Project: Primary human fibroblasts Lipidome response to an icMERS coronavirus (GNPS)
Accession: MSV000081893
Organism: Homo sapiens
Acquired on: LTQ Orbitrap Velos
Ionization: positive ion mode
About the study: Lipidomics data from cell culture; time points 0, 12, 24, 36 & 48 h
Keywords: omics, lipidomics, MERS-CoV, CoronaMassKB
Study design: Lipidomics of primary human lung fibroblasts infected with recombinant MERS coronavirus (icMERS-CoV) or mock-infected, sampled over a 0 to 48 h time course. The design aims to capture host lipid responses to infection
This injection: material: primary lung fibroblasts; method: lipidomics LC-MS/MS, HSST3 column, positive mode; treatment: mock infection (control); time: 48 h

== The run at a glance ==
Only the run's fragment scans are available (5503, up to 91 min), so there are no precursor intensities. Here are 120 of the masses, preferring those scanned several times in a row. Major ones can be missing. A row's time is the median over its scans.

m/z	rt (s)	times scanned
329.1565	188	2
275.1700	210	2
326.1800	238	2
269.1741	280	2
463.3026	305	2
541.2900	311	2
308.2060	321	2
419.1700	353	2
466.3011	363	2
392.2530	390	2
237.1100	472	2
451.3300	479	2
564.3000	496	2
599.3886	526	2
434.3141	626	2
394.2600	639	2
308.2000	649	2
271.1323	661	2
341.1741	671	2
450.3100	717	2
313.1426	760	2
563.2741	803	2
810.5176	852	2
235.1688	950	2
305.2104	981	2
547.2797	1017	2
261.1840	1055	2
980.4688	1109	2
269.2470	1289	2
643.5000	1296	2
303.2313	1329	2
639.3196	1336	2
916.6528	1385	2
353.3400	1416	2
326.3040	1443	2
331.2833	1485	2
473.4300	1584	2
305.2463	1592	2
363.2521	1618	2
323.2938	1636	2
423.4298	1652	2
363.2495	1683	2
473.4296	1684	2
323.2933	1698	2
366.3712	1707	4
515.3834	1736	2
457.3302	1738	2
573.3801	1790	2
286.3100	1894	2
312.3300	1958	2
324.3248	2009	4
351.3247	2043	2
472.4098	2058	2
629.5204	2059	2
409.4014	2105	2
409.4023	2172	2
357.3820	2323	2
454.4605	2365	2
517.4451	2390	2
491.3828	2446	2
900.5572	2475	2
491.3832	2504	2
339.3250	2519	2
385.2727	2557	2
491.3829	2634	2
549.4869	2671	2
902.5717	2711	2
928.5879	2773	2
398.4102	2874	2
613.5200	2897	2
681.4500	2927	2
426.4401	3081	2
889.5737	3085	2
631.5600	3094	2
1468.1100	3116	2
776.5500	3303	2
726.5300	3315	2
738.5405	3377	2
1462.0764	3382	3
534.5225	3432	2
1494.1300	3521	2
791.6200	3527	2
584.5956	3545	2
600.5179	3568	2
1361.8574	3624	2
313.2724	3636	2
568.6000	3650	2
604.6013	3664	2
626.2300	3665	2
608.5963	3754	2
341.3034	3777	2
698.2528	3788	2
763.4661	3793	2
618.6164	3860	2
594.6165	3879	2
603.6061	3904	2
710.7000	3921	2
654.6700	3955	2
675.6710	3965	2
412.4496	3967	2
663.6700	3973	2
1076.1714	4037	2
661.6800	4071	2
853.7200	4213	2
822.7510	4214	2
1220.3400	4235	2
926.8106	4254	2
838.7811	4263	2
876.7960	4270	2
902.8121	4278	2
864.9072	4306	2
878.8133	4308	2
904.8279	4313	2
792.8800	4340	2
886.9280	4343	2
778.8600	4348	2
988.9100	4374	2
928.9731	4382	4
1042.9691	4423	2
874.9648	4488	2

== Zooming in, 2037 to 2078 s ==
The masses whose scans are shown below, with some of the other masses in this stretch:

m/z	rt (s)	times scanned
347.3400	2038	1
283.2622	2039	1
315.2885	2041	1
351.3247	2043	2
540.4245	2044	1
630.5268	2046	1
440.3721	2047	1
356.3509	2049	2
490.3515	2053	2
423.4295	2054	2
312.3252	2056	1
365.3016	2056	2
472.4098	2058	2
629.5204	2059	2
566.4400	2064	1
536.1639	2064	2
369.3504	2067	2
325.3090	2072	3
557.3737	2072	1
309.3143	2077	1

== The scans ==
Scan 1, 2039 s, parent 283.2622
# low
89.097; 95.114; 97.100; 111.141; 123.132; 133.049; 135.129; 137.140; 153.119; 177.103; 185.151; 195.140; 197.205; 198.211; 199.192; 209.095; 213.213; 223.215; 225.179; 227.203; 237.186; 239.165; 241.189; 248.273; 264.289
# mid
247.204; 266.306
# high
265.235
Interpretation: Best ion formula, uncertain: C18H35O2+. Possibly formed in the source. Some main peaks are unassigned, so the spectrum may be mixed.

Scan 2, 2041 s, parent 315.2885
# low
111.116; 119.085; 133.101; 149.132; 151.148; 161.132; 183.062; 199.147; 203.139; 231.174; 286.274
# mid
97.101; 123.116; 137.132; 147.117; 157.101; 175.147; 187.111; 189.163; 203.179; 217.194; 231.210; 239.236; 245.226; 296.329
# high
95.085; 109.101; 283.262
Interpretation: Assigned product ions: 283.262 C18H35O2+, 95.085 C7H11+. Ion C19H39O3+, likely [M+H]+ of C19H38O3; structure open. (p = 0.92).
Chance of each structure for C19H38O3 [M+H]+:
  22% 2-methoxyethyl hexadecanoate, CCCCCCCCCCCCCCCC(=O)OCCOC
  78% something else

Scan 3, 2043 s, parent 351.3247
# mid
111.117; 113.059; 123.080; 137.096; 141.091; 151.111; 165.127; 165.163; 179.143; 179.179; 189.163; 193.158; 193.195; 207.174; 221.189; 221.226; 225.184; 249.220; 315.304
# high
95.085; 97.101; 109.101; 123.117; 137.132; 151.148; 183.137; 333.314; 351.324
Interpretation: Assigned ions: 137.132 C10H17+, 109.101 C8H13+. Ion formula C23H43O2+; adduct and structure open. (p = 0.98)

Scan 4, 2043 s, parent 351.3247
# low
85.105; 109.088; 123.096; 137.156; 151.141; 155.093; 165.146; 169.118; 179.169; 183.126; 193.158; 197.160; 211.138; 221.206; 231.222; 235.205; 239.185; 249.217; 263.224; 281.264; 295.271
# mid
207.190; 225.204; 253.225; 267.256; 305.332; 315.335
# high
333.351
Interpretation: Ion formula C23H43O2+; adduct and structure open. A better scan would help confirm this. Some main peaks are unassigned, so the spectrum may be mixed.

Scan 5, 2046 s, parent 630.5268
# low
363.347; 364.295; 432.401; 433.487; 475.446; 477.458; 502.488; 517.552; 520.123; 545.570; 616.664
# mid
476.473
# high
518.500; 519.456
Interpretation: Likely inorganic or metal-containing ion. A better scan would help confirm this. (p = 0.70)

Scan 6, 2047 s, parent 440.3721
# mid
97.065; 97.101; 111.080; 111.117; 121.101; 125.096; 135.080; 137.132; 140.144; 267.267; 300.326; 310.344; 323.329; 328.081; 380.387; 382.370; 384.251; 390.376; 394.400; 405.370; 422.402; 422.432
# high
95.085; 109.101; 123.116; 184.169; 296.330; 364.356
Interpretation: Best ion formula, uncertain: C26H50NO4+. (p = 0.80)

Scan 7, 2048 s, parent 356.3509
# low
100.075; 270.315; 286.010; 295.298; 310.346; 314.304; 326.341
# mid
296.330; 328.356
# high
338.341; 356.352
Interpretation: Assigned product ions: 338.341 C22H44NO+, 328.356 C21H46NO+. Best ion formula, uncertain: C22H46NO2+. (p = 0.80)

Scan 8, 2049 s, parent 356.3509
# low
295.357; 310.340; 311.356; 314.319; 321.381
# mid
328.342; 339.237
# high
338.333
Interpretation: Best ion formula, uncertain: C22H46NO2+. Some main peaks are unassigned, so the spectrum may be mixed.

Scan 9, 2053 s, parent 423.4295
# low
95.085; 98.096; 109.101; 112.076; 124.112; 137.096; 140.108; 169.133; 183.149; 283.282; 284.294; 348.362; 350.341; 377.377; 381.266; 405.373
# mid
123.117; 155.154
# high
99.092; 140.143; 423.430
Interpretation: Fragments: 155.154 C9H19N2+, 140.143 C9H18N+, 123.117 C9H15+, 99.092 C5H11N2+. Ion C27H55N2O+, likely [M+H]+ of C27H54N2O; structure open. (p = 0.82).
Chance of each structure for C27H54N2O [M+H]+:
  46% N-(2,2,6,6-tetramethylpiperidin-4-yl)octadecanamide, CCCCCCCCCCCCCCCCCC(=O)NC1CC(C)(C)NC(C)(C)C1
  54% something else

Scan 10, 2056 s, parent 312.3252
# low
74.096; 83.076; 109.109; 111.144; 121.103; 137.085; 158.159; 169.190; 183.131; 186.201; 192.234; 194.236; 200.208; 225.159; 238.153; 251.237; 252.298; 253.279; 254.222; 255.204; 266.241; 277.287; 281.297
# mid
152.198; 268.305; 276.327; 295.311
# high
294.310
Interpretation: Best ion formula, uncertain: C20H42NO+.

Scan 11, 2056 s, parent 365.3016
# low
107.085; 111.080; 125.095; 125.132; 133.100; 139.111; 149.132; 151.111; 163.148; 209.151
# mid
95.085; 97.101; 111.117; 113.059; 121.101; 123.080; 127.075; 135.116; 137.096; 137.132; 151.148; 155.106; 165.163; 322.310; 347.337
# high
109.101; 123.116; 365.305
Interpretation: Assigned product ions: 137.132 C10H17+, 123.116 C9H15+, 113.059 C6H9O2+, 109.101 C8H13+, 97.101 C7H13+, 95.085 C7H11+. Ion formula C23H41O3+; adduct and structure open. (p = 0.98)

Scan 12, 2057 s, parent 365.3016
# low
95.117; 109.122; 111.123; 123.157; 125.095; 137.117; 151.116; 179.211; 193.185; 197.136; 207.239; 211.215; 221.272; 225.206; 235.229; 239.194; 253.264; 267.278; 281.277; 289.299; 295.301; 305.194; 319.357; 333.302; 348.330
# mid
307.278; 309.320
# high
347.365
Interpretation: Ion formula C23H41O3+; adduct and structure open. A better scan would help confirm this. Some main peaks are unassigned, so the spectrum may be mixed.

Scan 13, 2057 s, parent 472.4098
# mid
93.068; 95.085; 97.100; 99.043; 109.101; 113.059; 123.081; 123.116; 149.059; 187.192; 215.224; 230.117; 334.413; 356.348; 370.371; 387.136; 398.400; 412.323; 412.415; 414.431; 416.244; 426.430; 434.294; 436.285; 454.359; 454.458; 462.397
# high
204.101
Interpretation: By mass alone: 123.116 C9H15+, 109.101 C8H13+, 97.100 C7H13+, 95.085 C7H11+.

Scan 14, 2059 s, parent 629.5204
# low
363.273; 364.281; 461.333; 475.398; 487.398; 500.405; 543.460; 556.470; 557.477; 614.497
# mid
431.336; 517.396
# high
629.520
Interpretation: Likely inorganic or metal-containing ion. A better scan would help confirm this. (p = 0.73)

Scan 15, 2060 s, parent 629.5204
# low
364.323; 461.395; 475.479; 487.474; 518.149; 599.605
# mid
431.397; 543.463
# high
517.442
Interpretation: Likely inorganic or metal-containing ion. A better scan would help confirm this. (p = 0.72)

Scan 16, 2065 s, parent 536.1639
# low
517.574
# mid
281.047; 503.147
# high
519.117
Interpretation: Likely siloxane background ion. A better scan would help confirm this. (p = 0.93)

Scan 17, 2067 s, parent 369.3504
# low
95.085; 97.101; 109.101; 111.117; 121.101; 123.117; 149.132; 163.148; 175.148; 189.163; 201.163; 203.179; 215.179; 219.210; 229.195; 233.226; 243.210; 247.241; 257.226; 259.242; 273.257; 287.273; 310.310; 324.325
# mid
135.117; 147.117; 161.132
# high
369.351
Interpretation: Assigned product ions: 161.132 C12H17+, 147.117 C11H15+. Ion formula C27H45+; adduct and structure open. (p = 1.00)

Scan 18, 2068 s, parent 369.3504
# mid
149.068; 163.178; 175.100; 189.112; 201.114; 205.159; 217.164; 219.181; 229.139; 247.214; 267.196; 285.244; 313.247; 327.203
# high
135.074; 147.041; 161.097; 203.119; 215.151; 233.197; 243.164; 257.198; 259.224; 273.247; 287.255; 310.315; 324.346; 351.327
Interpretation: Ion formula C27H45+; adduct and structure open. A better scan would help confirm this. Some main peaks are unassigned, so the spectrum may be mixed.

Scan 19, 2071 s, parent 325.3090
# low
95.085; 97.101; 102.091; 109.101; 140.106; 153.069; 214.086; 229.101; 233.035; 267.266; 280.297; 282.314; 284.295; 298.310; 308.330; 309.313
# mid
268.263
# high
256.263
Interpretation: Best ion formula, uncertain: C21H41O2+. Another ion of the same compound would help confirm this. Some main peaks are unassigned, so the spectrum may be mixed.

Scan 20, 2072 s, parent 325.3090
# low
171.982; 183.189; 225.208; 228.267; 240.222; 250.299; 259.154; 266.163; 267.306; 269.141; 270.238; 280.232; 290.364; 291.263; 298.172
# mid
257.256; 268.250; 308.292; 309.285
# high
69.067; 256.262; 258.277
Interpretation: Best ion formula, uncertain: C21H41O2+. A better scan would help confirm this. Some main peaks are unassigned, so the spectrum may be mixed.

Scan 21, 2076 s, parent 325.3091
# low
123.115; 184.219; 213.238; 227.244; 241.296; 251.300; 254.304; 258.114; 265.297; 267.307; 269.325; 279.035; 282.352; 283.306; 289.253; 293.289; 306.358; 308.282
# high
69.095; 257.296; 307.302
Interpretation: Best ion formula, uncertain: C21H41O2+. A better scan would help confirm this. Some main peaks are unassigned, so the spectrum may be mixed.

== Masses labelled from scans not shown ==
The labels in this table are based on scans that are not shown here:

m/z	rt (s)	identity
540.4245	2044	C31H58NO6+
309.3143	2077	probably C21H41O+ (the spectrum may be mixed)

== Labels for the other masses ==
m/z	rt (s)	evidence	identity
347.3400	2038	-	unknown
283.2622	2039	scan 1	tentatively C18H35O2+ (the spectrum may be mixed)
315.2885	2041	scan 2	probably C19H38O3 [M+H]+
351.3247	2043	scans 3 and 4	C23H43O2+
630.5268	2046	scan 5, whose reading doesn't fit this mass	unknown
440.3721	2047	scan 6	tentatively C26H50NO4+
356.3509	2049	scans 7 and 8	tentatively C22H46NO2+
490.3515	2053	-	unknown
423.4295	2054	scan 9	probably C27H54N2O [M+H]+
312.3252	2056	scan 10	tentatively C20H42NO+
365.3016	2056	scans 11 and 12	C23H41O3+
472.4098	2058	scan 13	unknown
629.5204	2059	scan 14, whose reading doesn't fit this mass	unknown
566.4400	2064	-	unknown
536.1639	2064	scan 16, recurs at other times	probably a siloxane background ion (perhaps background, or a peak's tail)
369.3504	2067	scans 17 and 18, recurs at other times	C27H45+ (perhaps background, or a peak's tail)
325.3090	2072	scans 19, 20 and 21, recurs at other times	tentatively C21H41O2+ (the spectrum may be mixed) (perhaps background, or a peak's tail)
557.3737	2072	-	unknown